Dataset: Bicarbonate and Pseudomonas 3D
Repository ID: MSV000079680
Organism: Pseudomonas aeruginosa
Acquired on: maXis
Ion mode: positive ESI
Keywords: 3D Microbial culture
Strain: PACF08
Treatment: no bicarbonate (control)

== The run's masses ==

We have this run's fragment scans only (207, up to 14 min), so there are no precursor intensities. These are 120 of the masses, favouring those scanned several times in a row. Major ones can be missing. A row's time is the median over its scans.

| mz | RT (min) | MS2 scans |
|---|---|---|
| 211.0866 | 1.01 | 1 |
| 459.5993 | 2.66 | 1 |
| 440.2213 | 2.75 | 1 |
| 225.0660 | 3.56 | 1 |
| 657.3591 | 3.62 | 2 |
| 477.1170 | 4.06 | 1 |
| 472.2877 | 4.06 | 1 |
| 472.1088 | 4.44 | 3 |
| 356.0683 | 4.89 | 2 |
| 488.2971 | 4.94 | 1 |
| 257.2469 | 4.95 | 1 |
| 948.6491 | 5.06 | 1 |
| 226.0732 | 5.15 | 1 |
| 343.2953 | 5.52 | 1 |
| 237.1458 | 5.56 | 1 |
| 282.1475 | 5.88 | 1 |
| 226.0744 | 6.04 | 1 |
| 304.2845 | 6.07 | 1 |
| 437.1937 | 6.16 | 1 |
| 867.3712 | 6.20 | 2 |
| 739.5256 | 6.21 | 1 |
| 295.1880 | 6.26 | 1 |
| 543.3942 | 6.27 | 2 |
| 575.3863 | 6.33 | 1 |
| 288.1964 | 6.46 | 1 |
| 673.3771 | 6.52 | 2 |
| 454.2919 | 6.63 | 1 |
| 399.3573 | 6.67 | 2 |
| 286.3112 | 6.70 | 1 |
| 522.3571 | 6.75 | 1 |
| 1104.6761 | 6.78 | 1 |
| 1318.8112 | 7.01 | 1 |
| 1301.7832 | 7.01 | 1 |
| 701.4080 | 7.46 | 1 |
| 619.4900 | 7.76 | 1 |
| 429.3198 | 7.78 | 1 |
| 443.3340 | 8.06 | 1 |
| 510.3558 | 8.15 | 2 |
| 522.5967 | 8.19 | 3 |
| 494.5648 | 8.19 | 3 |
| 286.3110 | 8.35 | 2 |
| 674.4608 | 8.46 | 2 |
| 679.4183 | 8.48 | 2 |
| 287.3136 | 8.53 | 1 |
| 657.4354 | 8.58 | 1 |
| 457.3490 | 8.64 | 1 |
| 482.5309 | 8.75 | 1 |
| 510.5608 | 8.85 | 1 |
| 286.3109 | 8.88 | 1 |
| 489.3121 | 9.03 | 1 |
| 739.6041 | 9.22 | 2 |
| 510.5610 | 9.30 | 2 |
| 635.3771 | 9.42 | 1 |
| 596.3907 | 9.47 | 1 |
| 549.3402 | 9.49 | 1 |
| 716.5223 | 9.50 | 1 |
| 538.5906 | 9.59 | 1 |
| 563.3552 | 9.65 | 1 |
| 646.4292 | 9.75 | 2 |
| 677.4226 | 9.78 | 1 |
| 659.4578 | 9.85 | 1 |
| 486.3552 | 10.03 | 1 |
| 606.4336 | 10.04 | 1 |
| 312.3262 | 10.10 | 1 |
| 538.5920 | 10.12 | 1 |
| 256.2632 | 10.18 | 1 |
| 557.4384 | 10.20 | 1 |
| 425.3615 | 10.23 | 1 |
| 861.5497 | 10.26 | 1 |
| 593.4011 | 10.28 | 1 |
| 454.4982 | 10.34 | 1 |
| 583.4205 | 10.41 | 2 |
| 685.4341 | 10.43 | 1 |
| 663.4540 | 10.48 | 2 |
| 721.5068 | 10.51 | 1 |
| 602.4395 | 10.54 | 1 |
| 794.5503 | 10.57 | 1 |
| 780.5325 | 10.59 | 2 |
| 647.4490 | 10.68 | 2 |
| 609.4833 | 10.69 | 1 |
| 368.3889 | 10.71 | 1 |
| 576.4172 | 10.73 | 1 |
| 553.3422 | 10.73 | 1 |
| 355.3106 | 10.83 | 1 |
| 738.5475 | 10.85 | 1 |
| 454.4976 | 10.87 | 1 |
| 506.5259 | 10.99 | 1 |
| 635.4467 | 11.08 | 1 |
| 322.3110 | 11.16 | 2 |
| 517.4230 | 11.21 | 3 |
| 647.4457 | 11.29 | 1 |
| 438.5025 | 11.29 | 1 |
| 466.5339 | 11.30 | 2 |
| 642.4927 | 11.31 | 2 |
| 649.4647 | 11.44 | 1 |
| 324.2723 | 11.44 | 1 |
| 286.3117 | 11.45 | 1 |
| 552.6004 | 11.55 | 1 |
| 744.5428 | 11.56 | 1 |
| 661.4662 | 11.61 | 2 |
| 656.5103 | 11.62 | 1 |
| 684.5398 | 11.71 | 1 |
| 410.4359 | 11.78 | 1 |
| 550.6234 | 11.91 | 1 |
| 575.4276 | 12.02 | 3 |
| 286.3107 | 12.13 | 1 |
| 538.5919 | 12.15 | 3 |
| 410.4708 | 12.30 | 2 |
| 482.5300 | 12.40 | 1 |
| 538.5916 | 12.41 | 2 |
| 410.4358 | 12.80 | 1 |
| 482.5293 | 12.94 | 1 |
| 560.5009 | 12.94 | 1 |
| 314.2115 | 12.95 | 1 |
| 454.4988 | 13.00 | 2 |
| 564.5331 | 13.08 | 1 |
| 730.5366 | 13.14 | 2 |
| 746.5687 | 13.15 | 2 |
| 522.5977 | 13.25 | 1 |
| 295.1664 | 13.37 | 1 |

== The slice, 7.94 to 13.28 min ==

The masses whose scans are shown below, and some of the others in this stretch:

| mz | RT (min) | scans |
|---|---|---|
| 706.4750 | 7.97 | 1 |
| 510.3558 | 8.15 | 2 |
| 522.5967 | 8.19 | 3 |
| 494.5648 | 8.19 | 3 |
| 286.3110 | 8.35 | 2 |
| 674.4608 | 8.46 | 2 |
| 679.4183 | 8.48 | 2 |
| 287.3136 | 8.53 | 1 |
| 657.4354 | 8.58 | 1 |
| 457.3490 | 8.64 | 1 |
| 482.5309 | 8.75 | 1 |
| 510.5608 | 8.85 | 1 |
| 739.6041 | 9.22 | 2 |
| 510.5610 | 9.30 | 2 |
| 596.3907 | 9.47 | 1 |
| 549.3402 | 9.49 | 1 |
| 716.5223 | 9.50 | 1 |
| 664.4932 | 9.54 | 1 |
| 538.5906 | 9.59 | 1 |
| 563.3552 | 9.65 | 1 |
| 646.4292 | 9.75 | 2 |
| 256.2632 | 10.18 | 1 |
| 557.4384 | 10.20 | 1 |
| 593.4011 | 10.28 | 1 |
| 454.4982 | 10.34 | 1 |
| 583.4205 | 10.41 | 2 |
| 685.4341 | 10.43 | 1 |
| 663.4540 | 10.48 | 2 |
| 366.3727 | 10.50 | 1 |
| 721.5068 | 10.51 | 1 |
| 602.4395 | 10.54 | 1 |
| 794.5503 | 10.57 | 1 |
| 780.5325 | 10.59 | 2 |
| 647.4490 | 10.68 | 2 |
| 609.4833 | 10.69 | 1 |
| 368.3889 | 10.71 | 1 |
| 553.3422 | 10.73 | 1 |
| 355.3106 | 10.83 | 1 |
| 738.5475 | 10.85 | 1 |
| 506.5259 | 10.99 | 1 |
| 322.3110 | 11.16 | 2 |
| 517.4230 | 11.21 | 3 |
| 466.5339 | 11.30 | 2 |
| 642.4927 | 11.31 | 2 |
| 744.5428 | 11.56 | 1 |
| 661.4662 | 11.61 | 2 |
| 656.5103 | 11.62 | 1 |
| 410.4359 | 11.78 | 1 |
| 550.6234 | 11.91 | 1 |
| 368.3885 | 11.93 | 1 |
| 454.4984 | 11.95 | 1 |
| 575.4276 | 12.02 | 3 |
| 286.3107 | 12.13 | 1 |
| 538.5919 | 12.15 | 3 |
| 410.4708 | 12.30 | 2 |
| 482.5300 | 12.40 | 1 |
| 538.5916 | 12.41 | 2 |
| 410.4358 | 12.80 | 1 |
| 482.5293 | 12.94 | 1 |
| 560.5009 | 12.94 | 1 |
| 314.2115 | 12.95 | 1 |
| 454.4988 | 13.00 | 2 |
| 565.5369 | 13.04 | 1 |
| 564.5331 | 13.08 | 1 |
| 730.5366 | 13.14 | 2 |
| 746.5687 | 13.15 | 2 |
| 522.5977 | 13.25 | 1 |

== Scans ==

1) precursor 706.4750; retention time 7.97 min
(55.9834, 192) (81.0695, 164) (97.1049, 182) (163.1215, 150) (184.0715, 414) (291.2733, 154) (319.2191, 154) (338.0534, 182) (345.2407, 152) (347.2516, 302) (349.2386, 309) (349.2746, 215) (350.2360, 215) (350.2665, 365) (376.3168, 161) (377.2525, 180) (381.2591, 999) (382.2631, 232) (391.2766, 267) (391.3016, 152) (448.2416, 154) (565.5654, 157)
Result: By mass alone: 81.0695 C6H9+. Formula: undetermined. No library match.

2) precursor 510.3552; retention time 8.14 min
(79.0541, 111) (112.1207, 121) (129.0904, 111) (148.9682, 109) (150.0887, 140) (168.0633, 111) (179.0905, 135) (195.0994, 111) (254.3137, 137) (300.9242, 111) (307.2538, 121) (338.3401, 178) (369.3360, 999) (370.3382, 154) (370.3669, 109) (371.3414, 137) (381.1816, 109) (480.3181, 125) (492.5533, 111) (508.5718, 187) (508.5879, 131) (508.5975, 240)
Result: lysophosphatidylethanolamine; LPE 20:0; C25H52NO7P; [M+H]+.
Peak assignments: 79.0541 C6H7+ | 129.0904 C7H13O2+ | 338.3401 C22H44NO+ | 369.3360 C23H45O3+ | 370.3669 C23H48NO2+

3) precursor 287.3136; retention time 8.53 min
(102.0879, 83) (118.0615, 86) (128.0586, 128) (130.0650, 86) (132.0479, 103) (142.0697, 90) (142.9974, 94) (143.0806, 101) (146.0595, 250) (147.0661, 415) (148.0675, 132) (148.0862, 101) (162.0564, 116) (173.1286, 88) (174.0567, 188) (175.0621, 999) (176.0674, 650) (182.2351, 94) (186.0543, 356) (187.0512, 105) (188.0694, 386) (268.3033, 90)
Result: Formula: undetermined. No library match.

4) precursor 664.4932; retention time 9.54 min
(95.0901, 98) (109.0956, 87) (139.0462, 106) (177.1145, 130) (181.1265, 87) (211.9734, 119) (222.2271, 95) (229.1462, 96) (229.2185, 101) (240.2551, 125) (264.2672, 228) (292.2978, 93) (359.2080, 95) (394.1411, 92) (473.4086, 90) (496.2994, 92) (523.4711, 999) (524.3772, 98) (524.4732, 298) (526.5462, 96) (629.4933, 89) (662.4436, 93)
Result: Lipid: PE 30:0 (C35H70NO8P, [M+H]+). Sum composition; the individual chains are not resolved.
Peak assignments: 264.2672 C18H34N+ | 292.2978 C20H38N+ | 473.4086 C28H58O3P+ | 496.2994 C23H47NO8P+ | 523.4711 C33H63O4+

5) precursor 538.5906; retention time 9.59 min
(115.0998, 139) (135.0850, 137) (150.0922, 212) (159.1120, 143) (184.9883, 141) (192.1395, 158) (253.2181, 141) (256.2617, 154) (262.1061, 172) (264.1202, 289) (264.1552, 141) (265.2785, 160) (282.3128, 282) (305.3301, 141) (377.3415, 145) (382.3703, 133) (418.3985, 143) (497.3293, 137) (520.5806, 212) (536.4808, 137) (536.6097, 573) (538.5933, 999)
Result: Precursor loses H2O to 520.5806. By mass alone: 150.0922 C9H12NO+. Formula: undetermined. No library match.

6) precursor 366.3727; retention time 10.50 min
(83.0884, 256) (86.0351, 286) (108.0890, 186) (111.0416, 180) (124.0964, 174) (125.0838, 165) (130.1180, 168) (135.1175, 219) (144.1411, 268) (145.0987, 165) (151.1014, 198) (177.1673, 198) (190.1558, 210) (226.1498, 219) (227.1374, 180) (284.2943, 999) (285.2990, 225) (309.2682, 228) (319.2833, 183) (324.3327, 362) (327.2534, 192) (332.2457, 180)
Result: Ion formula probably C24H48NO+. Some main peaks are unassigned, so the spectrum may be mixed.

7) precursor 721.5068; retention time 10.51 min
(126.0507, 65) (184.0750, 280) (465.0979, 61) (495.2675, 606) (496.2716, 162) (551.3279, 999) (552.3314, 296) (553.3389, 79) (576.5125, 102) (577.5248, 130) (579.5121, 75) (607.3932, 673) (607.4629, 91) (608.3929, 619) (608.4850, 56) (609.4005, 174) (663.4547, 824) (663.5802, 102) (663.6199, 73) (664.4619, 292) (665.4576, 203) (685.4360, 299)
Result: Ion formula probably C44H70N2O4P+. This ion alone may not settle the call.
Peak assignments: 184.0750 C12H10NO+ | 495.2675 C30H40O4P+ | 551.3279 C34H48O4P+ | 553.3389 C34H50O4P+ | 576.5125 C40H66NO+ | 577.5248 C40H67NO+• | 608.4850 C43H62NO+ | 663.4547 C42H64O4P+ | 664.4619 C42H65O4P+•

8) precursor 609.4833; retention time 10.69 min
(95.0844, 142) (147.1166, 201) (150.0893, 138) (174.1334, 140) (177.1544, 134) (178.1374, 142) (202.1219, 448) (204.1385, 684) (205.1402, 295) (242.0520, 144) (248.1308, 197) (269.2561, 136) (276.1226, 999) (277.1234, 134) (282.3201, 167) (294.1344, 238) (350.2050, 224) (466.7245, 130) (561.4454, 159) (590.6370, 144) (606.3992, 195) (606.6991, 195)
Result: By mass alone: 174.1334 C6H16N5O+, 147.1166 C11H15+. Formula: undetermined. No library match.

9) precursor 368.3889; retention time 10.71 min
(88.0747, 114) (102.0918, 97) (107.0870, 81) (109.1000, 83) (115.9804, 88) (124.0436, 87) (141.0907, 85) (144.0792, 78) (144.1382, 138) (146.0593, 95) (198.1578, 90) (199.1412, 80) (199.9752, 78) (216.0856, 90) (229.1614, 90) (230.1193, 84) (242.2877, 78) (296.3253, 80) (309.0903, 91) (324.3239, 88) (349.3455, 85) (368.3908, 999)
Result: Ion formula probably C24H50NO+.

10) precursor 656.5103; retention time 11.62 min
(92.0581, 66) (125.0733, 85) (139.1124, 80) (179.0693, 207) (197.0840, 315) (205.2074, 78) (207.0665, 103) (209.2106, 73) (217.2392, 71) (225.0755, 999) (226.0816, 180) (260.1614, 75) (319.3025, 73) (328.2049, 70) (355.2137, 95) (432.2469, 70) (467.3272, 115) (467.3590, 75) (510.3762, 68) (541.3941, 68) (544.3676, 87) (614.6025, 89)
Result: Ion formula probably C37H70NO8+. A better scan would help confirm this.
Peak assignments: 139.1124 C9H15O+ | 179.0693 C10H11O3+ | 197.0840 C13H11NO+• | 207.0665 C11H11O4+ | 225.0755 C11H13O5+ | 328.2049 C24H26N+ | 467.3590 C24H51O8+ | 510.3762 C29H52NO6+

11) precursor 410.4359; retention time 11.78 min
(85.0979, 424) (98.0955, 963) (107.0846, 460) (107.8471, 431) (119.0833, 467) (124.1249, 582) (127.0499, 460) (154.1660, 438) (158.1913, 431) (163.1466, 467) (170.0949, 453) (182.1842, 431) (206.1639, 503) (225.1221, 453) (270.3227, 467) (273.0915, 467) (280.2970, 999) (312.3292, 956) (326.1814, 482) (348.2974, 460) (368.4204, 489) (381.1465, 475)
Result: Ion formula probably C27H56NO+.

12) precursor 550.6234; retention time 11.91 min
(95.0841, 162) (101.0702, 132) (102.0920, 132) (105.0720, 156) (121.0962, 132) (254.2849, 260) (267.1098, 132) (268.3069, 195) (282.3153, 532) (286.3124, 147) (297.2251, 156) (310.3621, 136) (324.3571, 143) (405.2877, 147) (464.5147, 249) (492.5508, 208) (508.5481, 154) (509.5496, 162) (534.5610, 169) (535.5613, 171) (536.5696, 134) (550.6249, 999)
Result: By mass alone: 121.0962 C4H13N2O2+, 102.0920 C5H12NO+, 101.0702 C4H9N2O+. Formula: undetermined. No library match.

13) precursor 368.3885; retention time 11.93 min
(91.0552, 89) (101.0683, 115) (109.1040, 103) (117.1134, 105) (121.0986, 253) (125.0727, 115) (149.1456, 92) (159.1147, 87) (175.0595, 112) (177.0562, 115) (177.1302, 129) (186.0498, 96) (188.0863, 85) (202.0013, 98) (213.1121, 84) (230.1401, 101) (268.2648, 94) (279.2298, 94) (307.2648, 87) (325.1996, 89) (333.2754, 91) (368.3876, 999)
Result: Ion formula probably C24H50NO+.

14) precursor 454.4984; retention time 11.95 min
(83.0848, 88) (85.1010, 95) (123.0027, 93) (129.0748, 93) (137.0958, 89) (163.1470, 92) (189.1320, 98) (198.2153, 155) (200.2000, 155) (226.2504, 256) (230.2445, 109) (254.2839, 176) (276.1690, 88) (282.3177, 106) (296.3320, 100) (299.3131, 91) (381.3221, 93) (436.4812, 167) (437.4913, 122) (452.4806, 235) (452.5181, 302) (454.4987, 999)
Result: Ion formula probably C30H64NO+.

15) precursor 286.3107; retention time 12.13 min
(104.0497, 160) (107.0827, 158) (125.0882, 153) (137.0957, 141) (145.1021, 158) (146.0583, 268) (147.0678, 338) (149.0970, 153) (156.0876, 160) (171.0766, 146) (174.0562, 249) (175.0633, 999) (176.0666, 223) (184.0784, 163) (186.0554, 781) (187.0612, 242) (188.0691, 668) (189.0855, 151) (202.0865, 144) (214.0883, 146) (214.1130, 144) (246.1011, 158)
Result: Formula: undetermined. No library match.

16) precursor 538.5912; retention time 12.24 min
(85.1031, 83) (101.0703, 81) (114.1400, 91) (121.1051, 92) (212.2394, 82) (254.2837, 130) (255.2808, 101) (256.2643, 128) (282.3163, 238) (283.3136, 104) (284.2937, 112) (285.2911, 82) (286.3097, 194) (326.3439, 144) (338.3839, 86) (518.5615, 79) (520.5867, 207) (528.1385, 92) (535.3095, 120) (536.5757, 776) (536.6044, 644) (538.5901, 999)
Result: Ion formula probably C36H76NO+.

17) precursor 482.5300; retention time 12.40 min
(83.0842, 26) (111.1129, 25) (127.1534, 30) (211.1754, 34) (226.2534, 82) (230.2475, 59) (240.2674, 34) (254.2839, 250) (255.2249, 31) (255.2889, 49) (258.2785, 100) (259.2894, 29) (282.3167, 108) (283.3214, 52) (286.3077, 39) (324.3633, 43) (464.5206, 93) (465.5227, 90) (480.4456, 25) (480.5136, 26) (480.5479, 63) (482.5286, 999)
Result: C32H68NO+; most likely C32H67NO as [M+H]+. No structure assigned. A better scan would help confirm this.
Peak assignments: 83.0842 C6H11+ | 226.2534 C15H32N+ | 230.2475 C14H32NO+ | 240.2674 C16H34N+ | 254.2839 C17H36N+ | 258.2785 C16H36NO+ | 282.3167 C19H40N+ | 286.3077 C18H40NO+ | 324.3633 C22H46N+ | 464.5206 C32H66N+ | 482.5286 C32H68NO+ (precursor)
Possible structures for C32H67NO [M+H]+ (probability): N-hexadecylhexadecan-1-amine oxide, CCCCCCCCCCCCCCCC[NH+]([O-])CCCCCCCCCCCCCCCC (21%) | not listed (79%)

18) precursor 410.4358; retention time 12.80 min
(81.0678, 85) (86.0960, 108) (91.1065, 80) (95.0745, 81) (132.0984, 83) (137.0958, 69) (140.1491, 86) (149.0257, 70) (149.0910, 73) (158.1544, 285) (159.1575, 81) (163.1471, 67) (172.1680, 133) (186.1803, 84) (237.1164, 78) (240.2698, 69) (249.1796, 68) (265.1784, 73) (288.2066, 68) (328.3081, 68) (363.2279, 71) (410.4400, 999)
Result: By mass alone: 158.1544 C9H20NO+, 149.0910 C5H13N2O3+, 86.0960 C5H12N+. Tentative formulas, best first: C27H56NO+ 0.34. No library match.

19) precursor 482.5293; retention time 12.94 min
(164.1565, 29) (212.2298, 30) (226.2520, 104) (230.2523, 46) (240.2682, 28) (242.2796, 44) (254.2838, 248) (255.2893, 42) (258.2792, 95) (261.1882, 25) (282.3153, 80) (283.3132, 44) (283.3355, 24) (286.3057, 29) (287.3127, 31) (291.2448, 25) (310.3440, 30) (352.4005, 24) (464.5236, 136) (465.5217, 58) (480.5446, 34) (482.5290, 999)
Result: C32H68NO+; most likely C32H67NO as [M+H]+. No structure assigned. A better scan would help confirm this.
Peak assignments: 226.2520 C15H32N+ | 240.2682 C16H34N+ | 254.2838 C17H36N+ | 258.2792 C16H36NO+ | 282.3153 C19H40N+ | 283.3355 C20H43+ | 310.3440 C21H44N+ | 482.5290 C32H68NO+ (precursor)
Possible structures for C32H67NO [M+H]+ (probability): N-hexadecylhexadecan-1-amine oxide, CCCCCCCCCCCCCCCC[NH+]([O-])CCCCCCCCCCCCCCCC (24%) | not listed (76%)

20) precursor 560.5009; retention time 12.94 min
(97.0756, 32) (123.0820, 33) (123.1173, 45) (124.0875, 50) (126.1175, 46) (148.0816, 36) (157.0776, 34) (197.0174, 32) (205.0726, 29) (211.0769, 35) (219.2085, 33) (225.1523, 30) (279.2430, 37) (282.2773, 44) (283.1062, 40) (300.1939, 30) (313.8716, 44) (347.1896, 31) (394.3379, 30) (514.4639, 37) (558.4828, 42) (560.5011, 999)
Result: Ion formula probably C34H67NNaO3+. This ion alone may not settle the call.

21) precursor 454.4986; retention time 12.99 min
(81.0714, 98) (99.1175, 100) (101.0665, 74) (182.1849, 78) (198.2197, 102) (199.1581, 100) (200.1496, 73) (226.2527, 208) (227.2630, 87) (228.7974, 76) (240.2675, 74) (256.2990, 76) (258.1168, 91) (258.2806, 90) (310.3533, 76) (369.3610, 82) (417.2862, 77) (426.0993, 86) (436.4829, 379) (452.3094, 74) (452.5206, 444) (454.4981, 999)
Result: Ion formula probably C30H64NO+. A better scan would help confirm this.

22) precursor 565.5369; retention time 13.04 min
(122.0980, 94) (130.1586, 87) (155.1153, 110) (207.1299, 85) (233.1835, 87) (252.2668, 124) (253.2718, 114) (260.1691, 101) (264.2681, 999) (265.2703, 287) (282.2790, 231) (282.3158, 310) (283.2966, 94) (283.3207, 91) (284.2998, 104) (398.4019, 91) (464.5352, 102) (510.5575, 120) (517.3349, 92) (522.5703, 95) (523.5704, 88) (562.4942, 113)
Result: Tentatively the lipid Cer 36:2;O2 (C36H69NO3, [M+H]+). What was isolated is the M+1 isotope of that ion.

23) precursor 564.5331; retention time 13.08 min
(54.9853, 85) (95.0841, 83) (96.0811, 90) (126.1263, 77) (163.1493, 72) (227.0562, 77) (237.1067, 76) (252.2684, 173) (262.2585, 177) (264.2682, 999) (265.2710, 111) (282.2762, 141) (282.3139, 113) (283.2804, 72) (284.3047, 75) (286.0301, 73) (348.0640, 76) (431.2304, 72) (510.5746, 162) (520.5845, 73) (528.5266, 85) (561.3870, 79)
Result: The fragments point to ceramide: Cer 18:1;O2/18:1, C36H69NO3, [M+H]+.
Peak assignments: 95.0841 C7H11+ | 96.0811 C6H10N+ | 126.1263 C8H16N+ | 252.2684 C17H34N+ | 264.2682 C18H34N+ | 282.3139 C19H40N+

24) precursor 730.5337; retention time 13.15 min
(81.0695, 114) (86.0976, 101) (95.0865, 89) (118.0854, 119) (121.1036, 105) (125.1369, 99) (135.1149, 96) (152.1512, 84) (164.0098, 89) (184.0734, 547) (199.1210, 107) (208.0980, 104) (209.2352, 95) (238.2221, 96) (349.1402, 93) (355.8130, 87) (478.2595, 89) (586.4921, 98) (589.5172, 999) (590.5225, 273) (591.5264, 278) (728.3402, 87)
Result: Ion formula probably C40H77NO8P+. Class: Glycerophospholipids.
Peak assignments: 81.0695 C6H9+ | 95.0865 C7H11+ | 118.0854 C5H12NO2+ | 164.0098 C4H7NO4P+ | 184.0734 C5H15NO4P+ | 208.0980 C11H14NO3+ | 586.4921 C34H69NO4P+ | 589.5172 C38H69O4+

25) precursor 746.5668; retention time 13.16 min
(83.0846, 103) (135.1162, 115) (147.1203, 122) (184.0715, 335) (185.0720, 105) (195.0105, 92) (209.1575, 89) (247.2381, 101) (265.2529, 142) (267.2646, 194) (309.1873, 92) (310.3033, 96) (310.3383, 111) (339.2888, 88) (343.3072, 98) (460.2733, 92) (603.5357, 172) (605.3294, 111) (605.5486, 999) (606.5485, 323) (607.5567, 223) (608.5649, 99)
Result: Composition C41H81NO8P+; not identified further.
Peak assignments: 83.0846 C6H11+ | 135.1162 C10H15+ | 184.0715 C5H15NO4P+ | 265.2529 C18H33O+ | 339.2888 C21H39O3+ | 603.5357 C39H71O4+ | 605.5486 C39H73O4+

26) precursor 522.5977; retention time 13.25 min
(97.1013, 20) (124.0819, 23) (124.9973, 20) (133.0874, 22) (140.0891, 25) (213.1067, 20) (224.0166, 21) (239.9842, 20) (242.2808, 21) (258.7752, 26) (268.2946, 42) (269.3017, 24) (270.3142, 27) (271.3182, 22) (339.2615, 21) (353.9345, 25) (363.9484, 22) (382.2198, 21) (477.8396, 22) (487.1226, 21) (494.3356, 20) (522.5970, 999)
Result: Ion formula probably C36H76N+.

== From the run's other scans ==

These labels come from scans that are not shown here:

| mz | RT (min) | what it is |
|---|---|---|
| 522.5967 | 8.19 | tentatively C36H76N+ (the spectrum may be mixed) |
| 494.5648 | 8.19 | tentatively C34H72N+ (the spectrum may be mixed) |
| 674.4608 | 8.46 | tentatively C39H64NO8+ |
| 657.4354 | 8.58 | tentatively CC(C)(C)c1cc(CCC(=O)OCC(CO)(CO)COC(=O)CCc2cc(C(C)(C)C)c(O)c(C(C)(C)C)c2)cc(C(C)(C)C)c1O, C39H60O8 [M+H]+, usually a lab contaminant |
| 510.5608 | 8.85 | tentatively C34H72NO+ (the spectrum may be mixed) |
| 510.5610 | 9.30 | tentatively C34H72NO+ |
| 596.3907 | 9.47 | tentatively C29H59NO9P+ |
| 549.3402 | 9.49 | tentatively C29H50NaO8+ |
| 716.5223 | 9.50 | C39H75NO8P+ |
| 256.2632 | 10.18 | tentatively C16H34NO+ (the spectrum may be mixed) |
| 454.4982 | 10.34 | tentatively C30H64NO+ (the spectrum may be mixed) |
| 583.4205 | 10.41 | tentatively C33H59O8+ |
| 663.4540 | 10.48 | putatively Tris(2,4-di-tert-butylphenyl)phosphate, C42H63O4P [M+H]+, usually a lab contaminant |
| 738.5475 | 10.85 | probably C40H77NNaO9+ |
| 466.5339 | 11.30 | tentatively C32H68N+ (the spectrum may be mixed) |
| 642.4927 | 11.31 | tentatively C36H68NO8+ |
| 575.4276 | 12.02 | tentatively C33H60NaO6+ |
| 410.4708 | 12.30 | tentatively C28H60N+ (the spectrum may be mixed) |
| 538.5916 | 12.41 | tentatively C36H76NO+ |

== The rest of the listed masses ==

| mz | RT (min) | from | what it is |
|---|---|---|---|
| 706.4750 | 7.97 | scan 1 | no label |
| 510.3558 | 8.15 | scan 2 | LPE 20:0, C25H52NO7P [M+H]+ |
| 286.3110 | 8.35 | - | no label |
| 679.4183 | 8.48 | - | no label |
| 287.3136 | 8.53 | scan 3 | no label |
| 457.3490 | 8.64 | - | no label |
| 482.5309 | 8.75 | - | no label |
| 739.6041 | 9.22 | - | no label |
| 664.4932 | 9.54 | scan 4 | PE 30:0, C35H70NO8P [M+H]+ |
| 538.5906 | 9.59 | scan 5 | no label |
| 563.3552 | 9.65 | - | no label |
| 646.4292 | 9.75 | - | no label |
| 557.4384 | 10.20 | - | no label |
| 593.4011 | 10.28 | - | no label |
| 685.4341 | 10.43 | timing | probably [M+Na]+ of the molecule that gives 663.4540 (putatively Tris(2,4-di-tert-butylphenyl)phosphate), usually a lab contaminant |
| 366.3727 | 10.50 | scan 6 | tentatively C24H48NO+ (the spectrum may be mixed) |
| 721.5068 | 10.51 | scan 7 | tentatively C44H70N2O4P+ |
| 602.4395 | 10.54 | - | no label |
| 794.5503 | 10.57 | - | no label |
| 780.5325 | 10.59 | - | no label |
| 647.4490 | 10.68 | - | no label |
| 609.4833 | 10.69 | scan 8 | no label |
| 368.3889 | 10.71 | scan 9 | tentatively C24H50NO+ |
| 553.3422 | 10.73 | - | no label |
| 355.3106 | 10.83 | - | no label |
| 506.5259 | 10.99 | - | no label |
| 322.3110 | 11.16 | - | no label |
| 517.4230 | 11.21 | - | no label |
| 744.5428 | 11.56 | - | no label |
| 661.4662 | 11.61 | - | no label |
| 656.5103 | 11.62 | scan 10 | tentatively C37H70NO8+ |
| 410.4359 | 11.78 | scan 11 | tentatively C27H56NO+ |
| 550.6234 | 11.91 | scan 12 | no label |
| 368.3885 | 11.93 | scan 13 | tentatively C24H50NO+ |
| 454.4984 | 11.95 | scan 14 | tentatively C30H64NO+ |
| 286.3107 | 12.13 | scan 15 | no label |
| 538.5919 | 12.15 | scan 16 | tentatively C36H76NO+ |
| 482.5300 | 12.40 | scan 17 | probably C32H67NO [M+H]+ |
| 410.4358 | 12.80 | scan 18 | no label |
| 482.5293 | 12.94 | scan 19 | probably C32H67NO [M+H]+ |
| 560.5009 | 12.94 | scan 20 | tentatively C34H67NNaO3+ |
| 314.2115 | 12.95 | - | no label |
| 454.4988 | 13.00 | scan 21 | tentatively C30H64NO+ |
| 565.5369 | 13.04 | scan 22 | perhaps an isotope peak of C36H70NO3+ |
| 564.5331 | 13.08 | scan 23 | Cer 18:1;O2/18:1, C36H69NO3 [M+H]+ |
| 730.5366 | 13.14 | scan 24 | tentatively C40H77NO8P+ |
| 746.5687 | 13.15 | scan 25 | C41H81NO8P+ |
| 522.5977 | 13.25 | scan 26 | tentatively C36H76N+ |

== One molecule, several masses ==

- At 10.48 min, 2 masses probably come from one molecule, putatively Tris(2,4-di-tert-butylphenyl)phosphate (C42H63O4P), usually a lab contaminant: 663.4540 [M+H]+ and 685.4341 [M+Na]+.